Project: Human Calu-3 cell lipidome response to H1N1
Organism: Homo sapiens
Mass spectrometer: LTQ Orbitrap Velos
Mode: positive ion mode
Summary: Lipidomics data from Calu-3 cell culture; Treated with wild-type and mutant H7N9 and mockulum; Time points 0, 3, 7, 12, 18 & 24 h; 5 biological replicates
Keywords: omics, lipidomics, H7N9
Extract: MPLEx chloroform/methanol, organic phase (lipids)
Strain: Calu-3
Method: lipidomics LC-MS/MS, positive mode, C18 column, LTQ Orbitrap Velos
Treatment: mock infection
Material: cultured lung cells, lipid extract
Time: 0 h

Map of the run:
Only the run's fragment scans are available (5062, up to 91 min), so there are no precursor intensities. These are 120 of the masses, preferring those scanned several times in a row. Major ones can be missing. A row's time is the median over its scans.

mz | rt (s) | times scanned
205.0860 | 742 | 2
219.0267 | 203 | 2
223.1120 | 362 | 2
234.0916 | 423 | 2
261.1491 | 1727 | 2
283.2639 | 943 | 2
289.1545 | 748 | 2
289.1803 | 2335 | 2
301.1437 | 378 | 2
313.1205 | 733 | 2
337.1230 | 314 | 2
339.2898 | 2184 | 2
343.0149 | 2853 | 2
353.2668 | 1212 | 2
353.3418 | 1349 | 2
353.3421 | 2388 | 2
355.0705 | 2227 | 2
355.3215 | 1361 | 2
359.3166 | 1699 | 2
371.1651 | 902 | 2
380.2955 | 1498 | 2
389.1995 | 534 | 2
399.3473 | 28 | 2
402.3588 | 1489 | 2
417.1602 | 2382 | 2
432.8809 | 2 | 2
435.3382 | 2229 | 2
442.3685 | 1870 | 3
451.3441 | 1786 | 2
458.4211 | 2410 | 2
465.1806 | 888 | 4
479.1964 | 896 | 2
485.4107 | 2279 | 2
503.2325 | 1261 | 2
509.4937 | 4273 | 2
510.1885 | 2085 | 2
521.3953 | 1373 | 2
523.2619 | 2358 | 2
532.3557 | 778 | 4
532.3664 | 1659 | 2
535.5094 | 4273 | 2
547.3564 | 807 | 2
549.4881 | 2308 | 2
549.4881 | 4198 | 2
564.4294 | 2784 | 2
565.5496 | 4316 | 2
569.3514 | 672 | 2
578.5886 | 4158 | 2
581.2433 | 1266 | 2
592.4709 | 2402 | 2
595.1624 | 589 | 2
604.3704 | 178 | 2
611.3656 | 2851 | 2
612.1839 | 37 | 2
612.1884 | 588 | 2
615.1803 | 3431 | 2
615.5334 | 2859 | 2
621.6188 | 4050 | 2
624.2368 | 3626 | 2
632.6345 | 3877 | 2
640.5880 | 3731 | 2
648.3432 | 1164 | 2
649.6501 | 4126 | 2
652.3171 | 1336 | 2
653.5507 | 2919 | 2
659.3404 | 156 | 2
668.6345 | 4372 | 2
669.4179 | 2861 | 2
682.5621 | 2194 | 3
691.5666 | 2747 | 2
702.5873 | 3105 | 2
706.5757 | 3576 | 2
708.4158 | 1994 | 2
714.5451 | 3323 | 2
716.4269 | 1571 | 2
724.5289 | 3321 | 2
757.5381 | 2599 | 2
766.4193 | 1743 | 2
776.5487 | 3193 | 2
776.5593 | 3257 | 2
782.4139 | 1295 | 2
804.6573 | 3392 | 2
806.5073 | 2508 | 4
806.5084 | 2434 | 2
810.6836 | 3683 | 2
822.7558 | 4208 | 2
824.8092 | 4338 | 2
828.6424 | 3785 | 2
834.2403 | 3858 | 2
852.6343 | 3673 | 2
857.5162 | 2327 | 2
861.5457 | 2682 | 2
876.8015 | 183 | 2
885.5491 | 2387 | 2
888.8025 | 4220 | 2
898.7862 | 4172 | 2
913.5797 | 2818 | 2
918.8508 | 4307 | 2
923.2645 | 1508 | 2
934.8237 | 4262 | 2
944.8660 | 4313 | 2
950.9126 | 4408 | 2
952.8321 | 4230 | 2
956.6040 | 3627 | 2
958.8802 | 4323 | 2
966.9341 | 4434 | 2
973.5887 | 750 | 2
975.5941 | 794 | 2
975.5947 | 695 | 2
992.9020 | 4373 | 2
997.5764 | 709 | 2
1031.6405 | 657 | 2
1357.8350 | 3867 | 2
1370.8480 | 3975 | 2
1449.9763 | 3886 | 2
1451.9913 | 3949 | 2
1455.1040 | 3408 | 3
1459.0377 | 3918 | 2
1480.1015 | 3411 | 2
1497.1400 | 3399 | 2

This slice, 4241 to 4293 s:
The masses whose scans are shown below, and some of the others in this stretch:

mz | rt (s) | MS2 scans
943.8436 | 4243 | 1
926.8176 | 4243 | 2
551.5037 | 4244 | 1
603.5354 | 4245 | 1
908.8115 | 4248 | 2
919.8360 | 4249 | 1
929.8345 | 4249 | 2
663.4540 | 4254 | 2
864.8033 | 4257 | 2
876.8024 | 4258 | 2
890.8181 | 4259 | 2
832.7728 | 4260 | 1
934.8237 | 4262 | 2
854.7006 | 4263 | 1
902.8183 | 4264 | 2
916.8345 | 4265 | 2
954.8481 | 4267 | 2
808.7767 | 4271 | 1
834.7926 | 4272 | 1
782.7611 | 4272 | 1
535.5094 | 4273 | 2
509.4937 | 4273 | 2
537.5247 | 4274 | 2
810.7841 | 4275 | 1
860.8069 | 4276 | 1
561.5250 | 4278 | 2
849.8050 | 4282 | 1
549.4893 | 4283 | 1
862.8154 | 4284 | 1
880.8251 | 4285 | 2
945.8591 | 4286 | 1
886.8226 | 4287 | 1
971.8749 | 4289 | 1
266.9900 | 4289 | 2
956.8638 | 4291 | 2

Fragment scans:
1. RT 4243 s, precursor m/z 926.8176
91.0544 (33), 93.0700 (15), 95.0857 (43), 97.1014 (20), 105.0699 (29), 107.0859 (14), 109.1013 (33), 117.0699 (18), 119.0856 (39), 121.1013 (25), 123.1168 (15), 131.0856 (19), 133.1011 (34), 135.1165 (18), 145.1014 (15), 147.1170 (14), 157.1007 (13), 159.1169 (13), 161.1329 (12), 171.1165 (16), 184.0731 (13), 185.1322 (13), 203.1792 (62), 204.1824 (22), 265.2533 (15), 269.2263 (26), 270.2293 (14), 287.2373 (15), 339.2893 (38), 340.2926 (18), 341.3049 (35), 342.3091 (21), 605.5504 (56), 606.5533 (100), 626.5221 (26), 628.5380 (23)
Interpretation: Lipid: TG 56:5 (C59H104O6, [M+NH4]+).
Fragment ions:
  m/z 91.0544 C7H7+
  m/z 93.0700 C7H9+
  m/z 95.0857 C7H11+
  m/z 97.1014 C7H13+
  m/z 105.0699 C8H9+
  m/z 107.0859 C8H11+
  m/z 109.1013 C8H13+
  m/z 117.0699 C9H9+
  m/z 119.0856 C9H11+
  m/z 121.1013 C9H13+
  m/z 123.1168 C9H15+
  m/z 131.0856 C10H11+
  m/z 133.1011 C10H13+
  m/z 135.1165 C10H15+
  m/z 145.1014 C11H13+
  m/z 147.1170 C11H15+
  m/z 157.1007 C12H13+
  m/z 159.1169 C12H15+
  m/z 161.1329 C12H17+
  m/z 171.1165 C13H15+
  m/z 185.1322 C14H17+
  m/z 203.1792 C15H23+
  m/z 265.2533 C18H33O+
  m/z 269.2263 C20H29+
  m/z 287.2373 C20H31O+
  m/z 339.2893 C21H39O3+
  m/z 341.3049 C21H41O3+
  m/z 605.5504 C39H73O4+

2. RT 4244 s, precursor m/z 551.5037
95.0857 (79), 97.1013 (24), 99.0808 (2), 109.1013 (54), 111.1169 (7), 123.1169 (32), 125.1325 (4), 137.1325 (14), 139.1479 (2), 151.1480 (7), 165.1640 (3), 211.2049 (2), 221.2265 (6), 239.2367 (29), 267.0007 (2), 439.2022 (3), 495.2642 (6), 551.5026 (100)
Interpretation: The ion is C35H67O4+. Likely class: Glycerolipids.
Fragment ions:
  m/z 95.0857 C7H11+
  m/z 97.1013 C7H13+
  m/z 109.1013 C8H13+
  m/z 111.1169 C8H15+
  m/z 123.1169 C9H15+
  m/z 125.1325 C9H17+
  m/z 137.1325 C10H17+
  m/z 151.1480 C11H19+
  m/z 221.2265 C16H29+
  m/z 239.2367 C16H31O+
  m/z 551.5026 C35H67O4+ (precursor)

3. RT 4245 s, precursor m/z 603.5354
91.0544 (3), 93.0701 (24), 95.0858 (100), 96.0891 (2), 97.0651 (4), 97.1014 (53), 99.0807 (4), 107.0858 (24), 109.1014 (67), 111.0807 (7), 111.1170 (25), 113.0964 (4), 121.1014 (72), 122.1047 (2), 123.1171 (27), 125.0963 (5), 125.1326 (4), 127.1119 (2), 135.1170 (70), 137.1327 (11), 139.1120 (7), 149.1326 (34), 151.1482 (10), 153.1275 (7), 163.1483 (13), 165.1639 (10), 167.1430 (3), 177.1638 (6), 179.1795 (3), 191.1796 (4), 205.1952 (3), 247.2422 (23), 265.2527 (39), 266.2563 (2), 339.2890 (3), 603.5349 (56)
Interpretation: The ion is C39H71O4+.
Fragment ions:
  m/z 93.0701 C7H9+
  m/z 95.0858 C7H11+
  m/z 97.0651 C6H9O+
  m/z 97.1014 C7H13+
  m/z 99.0807 C6H11O+
  m/z 107.0858 C8H11+
  m/z 109.1014 C8H13+
  m/z 111.0807 C7H11O+
  m/z 111.1170 C8H15+
  m/z 121.1014 C9H13+
  m/z 123.1171 C9H15+
  m/z 125.0963 C8H13O+
  m/z 135.1170 C10H15+
  m/z 137.1327 C10H17+
  m/z 139.1120 C9H15O+
  m/z 149.1326 C11H17+
  m/z 151.1482 C11H19+
  m/z 153.1275 C10H17O+
  m/z 163.1483 C12H19+
  m/z 165.1639 C12H21+
  m/z 177.1638 C13H21+
  m/z 247.2422 C18H31+
  m/z 265.2527 C18H33O+
  m/z 603.5349 C39H71O4+ (precursor)

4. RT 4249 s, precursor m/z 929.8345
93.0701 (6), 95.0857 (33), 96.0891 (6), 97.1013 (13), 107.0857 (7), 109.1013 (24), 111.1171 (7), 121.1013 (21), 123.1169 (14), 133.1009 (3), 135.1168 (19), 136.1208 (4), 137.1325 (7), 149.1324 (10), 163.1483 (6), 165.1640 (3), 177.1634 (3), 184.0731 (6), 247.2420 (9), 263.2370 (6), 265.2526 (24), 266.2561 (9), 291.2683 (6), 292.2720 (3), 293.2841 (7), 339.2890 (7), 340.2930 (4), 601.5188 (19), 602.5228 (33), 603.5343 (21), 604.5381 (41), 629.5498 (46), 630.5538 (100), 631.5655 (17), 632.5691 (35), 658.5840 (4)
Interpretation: The ion is C59H110NO6+. Likely class: Glycerolipids. The selected precursor is its M+1 isotope peak.

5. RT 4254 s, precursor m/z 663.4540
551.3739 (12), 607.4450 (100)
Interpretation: The ion is C42H64O4P+. This scan alone may not settle the call. Some main peaks are unassigned, so the spectrum may be mixed.

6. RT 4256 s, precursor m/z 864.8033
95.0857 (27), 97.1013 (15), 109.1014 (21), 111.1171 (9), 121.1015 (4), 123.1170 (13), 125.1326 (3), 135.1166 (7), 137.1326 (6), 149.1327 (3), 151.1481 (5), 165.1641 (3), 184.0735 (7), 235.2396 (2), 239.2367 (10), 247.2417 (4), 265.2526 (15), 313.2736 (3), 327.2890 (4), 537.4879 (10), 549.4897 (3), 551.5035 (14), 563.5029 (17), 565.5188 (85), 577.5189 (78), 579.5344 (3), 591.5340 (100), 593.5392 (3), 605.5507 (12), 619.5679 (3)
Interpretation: triacylglycerol; TG 51:1; C54H102O6; [M+NH4]+.
Fragment ions:
  m/z 95.0857 C7H11+
  m/z 97.1013 C7H13+
  m/z 109.1014 C8H13+
  m/z 111.1171 C8H15+
  m/z 121.1015 C9H13+
  m/z 123.1170 C9H15+
  m/z 135.1166 C10H15+
  m/z 137.1326 C10H17+
  m/z 151.1481 C11H19+
  m/z 239.2367 C16H31O+
  m/z 265.2526 C18H33O+
  m/z 537.4879 C34H65O4+
  m/z 551.5035 C35H67O4+
  m/z 563.5029 C36H67O4+
  m/z 565.5188 C36H69O4+
  m/z 577.5189 C37H69O4+
  m/z 591.5340 C38H71O4+
  m/z 605.5507 C39H73O4+

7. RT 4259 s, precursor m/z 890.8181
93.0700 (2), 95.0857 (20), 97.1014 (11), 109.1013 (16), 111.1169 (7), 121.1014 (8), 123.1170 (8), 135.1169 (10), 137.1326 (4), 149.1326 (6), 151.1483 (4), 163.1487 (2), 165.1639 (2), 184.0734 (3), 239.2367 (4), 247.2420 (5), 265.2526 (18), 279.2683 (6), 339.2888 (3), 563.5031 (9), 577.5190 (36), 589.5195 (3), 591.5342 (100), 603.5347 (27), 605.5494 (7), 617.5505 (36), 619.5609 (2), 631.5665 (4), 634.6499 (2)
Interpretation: triacylglycerol; TG 53:2; C56H104O6; [M+NH4]+.
Fragment ions:
  m/z 95.0857 C7H11+
  m/z 97.1014 C7H13+
  m/z 109.1013 C8H13+
  m/z 111.1169 C8H15+
  m/z 121.1014 C9H13+
  m/z 123.1170 C9H15+
  m/z 135.1169 C10H15+
  m/z 137.1326 C10H17+
  m/z 149.1326 C11H17+
  m/z 239.2367 C16H31O+
  m/z 247.2420 C18H31+
  m/z 265.2526 C18H33O+
  m/z 279.2683 C19H35O+
  m/z 563.5031 C36H67O4+
  m/z 577.5190 C37H69O4+
  m/z 591.5342 C38H71O4+
  m/z 603.5347 C39H71O4+
  m/z 605.5494 C39H73O4+
  m/z 617.5505 C40H73O4+
  m/z 631.5665 C41H75O4+

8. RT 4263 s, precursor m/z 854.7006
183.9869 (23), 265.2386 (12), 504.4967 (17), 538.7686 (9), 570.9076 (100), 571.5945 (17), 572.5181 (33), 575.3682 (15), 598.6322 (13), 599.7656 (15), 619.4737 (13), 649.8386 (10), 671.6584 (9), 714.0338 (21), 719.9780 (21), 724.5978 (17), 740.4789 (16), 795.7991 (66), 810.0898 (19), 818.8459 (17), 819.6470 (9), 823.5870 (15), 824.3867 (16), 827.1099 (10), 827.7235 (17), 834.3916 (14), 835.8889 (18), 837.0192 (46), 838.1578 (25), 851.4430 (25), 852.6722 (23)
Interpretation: Best ion formula, uncertain: C50H97NO7P+.

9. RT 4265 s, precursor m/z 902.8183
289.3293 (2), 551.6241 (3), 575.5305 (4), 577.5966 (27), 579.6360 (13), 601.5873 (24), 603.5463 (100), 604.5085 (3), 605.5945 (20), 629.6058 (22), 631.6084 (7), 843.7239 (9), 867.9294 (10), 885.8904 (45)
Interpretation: The ion is C57H108NO6+.

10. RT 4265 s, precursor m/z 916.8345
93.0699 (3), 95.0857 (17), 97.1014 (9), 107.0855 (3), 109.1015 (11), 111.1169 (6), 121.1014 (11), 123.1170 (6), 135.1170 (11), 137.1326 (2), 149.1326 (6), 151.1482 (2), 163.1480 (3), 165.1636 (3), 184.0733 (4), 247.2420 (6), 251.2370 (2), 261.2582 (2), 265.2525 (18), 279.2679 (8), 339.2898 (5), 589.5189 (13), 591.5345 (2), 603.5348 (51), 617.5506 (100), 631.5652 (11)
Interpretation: Level 3: TG 55:3 | C58H106O6 | [M+NH4]+.
Fragment ions:
  m/z 95.0857 C7H11+
  m/z 97.1014 C7H13+
  m/z 109.1015 C8H13+
  m/z 111.1169 C8H15+
  m/z 121.1014 C9H13+
  m/z 123.1170 C9H15+
  m/z 135.1170 C10H15+
  m/z 149.1326 C11H17+
  m/z 247.2420 C18H31+
  m/z 265.2525 C18H33O+
  m/z 279.2679 C19H35O+
  m/z 339.2898 C21H39O3+
  m/z 589.5189 C38H69O4+
  m/z 603.5348 C39H71O4+
  m/z 617.5506 C40H73O4+
  m/z 631.5652 C41H75O4+

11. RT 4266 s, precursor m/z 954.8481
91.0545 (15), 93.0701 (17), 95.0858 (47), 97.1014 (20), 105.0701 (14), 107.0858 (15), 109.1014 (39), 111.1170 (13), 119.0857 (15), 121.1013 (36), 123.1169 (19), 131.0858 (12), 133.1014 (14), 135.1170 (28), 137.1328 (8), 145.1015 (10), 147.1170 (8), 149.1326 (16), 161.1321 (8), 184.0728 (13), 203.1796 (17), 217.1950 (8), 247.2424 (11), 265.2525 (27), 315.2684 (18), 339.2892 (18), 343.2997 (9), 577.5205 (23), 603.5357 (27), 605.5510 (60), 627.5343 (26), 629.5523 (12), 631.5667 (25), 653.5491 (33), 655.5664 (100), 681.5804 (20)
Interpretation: Lipid: TG 58:5 (C61H108O6, [M+NH4]+).
Fragment ions:
  m/z 91.0545 C7H7+
  m/z 93.0701 C7H9+
  m/z 95.0858 C7H11+
  m/z 97.1014 C7H13+
  m/z 105.0701 C8H9+
  m/z 107.0858 C8H11+
  m/z 109.1014 C8H13+
  m/z 111.1170 C8H15+
  m/z 119.0857 C9H11+
  m/z 121.1013 C9H13+
  m/z 123.1169 C9H15+
  m/z 131.0858 C10H11+
  m/z 133.1014 C10H13+
  m/z 135.1170 C10H15+
  m/z 137.1328 C10H17+
  m/z 145.1015 C11H13+
  m/z 147.1170 C11H15+
  m/z 149.1326 C11H17+
  m/z 161.1321 C12H17+
  m/z 203.1796 C15H23+
  m/z 217.1950 C16H25+
  m/z 247.2424 C18H31+
  m/z 265.2525 C18H33O+
  m/z 315.2684 C22H35O+
  m/z 339.2892 C21H39O3+
  m/z 343.2997 C24H39O+
  m/z 577.5205 C37H69O4+
  m/z 603.5357 C39H71O4+
  m/z 605.5510 C39H73O4+
  m/z 627.5343 C41H71O4+
  m/z 629.5523 C41H73O4+
  m/z 631.5667 C41H75O4+
  m/z 653.5491 C43H73O4+
  m/z 655.5664 C43H75O4+
  m/z 681.5804 C45H77O4+

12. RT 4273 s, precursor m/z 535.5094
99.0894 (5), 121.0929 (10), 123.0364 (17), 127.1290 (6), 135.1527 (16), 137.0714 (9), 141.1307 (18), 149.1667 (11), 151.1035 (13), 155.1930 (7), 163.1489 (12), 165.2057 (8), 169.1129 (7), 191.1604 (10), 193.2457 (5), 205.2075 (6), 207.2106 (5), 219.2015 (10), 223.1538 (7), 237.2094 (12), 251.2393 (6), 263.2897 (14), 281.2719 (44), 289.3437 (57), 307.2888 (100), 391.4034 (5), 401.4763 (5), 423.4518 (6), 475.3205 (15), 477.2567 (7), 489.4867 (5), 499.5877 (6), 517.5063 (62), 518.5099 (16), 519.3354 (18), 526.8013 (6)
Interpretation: By mass alone: 163.1489 C12H19+, 137.0714 C7H9N2O+. No confident formula. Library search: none.

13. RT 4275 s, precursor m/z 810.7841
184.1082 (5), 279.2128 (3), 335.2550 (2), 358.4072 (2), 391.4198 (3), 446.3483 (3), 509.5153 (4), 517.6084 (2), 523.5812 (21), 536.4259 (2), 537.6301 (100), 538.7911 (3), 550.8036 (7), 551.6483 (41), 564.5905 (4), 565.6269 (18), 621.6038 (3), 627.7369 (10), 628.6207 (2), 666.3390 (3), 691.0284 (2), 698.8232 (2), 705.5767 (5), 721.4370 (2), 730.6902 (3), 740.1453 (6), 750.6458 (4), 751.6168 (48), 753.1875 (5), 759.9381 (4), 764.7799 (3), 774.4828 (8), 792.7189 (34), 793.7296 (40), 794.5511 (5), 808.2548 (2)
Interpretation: Best ion formula, uncertain: C51H102NO5+. The selected precursor is its M+2 isotope peak.

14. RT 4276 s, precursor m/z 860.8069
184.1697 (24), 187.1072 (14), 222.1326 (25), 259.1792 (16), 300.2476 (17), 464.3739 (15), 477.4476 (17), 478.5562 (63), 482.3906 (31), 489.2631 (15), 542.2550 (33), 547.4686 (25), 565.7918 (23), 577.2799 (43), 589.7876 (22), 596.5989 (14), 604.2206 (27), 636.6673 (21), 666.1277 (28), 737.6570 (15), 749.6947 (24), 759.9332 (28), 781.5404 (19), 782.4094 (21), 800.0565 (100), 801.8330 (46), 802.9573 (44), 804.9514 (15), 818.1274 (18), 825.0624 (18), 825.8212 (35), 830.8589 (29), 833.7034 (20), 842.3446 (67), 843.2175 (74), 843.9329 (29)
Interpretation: Best ion formula, uncertain: C55H106NO5+. This ion alone may not settle the call.

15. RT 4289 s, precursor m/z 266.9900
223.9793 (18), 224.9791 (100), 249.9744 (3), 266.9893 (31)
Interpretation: Likely inorganic or metal-containing ion.

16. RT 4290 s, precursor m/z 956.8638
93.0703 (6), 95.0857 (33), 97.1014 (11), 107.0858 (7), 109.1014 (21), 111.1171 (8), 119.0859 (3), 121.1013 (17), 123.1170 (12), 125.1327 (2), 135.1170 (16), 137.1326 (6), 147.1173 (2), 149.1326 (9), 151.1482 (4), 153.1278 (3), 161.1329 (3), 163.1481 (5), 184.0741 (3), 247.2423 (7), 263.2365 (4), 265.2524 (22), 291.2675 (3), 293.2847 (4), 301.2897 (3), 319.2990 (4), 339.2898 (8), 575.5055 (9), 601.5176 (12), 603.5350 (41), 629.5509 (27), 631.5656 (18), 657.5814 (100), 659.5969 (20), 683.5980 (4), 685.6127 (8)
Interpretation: Level 3: TG 58:4 | C61H110O6 | [M+NH4]+.
Fragment ions:
  m/z 93.0703 C7H9+
  m/z 95.0857 C7H11+
  m/z 97.1014 C7H13+
  m/z 107.0858 C8H11+
  m/z 109.1014 C8H13+
  m/z 111.1171 C8H15+
  m/z 121.1013 C9H13+
  m/z 123.1170 C9H15+
  m/z 135.1170 C10H15+
  m/z 137.1326 C10H17+
  m/z 149.1326 C11H17+
  m/z 151.1482 C11H19+
  m/z 163.1481 C12H19+
  m/z 247.2423 C18H31+
  m/z 265.2524 C18H33O+
  m/z 339.2898 C21H39O3+
  m/z 575.5055 C37H67O4+
  m/z 601.5176 C39H69O4+
  m/z 603.5350 C39H71O4+
  m/z 629.5509 C41H73O4+
  m/z 631.5656 C41H75O4+
  m/z 657.5814 C43H77O4+
  m/z 659.5969 C43H79O4+
  m/z 685.6127 C45H81O4+

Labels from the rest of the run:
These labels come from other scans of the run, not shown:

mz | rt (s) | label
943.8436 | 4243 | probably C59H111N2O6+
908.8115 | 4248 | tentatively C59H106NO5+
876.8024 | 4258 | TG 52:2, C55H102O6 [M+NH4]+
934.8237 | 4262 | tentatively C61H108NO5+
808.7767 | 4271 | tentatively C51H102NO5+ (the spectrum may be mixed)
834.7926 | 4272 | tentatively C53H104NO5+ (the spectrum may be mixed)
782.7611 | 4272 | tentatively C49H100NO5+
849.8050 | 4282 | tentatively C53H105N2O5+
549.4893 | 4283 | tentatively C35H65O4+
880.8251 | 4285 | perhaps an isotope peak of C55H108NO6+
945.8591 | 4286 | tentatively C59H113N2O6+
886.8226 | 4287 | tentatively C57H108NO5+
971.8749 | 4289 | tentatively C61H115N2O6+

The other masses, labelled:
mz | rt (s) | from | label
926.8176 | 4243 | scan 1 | TG 56:5, C59H104O6 [M+NH4]+
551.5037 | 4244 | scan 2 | C35H67O4+
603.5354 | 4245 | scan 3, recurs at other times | C39H71O4+ (perhaps background, or a peak's tail)
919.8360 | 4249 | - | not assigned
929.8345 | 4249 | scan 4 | perhaps an isotope peak of C59H110NO6+
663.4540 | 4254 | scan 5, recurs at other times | probably C42H64O4P+ (the spectrum may be mixed) (perhaps background, or a peak's tail)
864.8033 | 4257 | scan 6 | TG 51:1, C54H102O6 [M+NH4]+
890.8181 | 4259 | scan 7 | TG 53:2, C56H104O6 [M+NH4]+
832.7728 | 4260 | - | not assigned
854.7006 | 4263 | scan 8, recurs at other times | tentatively C50H97NO7P+ (perhaps background, or a peak's tail)
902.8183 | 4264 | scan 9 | probably C57H108NO6+
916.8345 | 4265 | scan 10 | TG 55:3, C58H106O6 [M+NH4]+
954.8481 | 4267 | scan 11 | TG 58:5, C61H108O6 [M+NH4]+
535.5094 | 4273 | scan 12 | not assigned
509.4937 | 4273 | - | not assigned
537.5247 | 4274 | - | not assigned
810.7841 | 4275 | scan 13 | perhaps an isotope peak of C51H102NO5+
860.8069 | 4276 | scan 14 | tentatively C55H106NO5+
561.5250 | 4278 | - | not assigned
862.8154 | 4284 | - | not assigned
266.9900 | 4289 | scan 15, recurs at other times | probably an inorganic or metal-containing ion (perhaps background, or a peak's tail)
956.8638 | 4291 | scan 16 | TG 58:4, C61H110O6 [M+NH4]+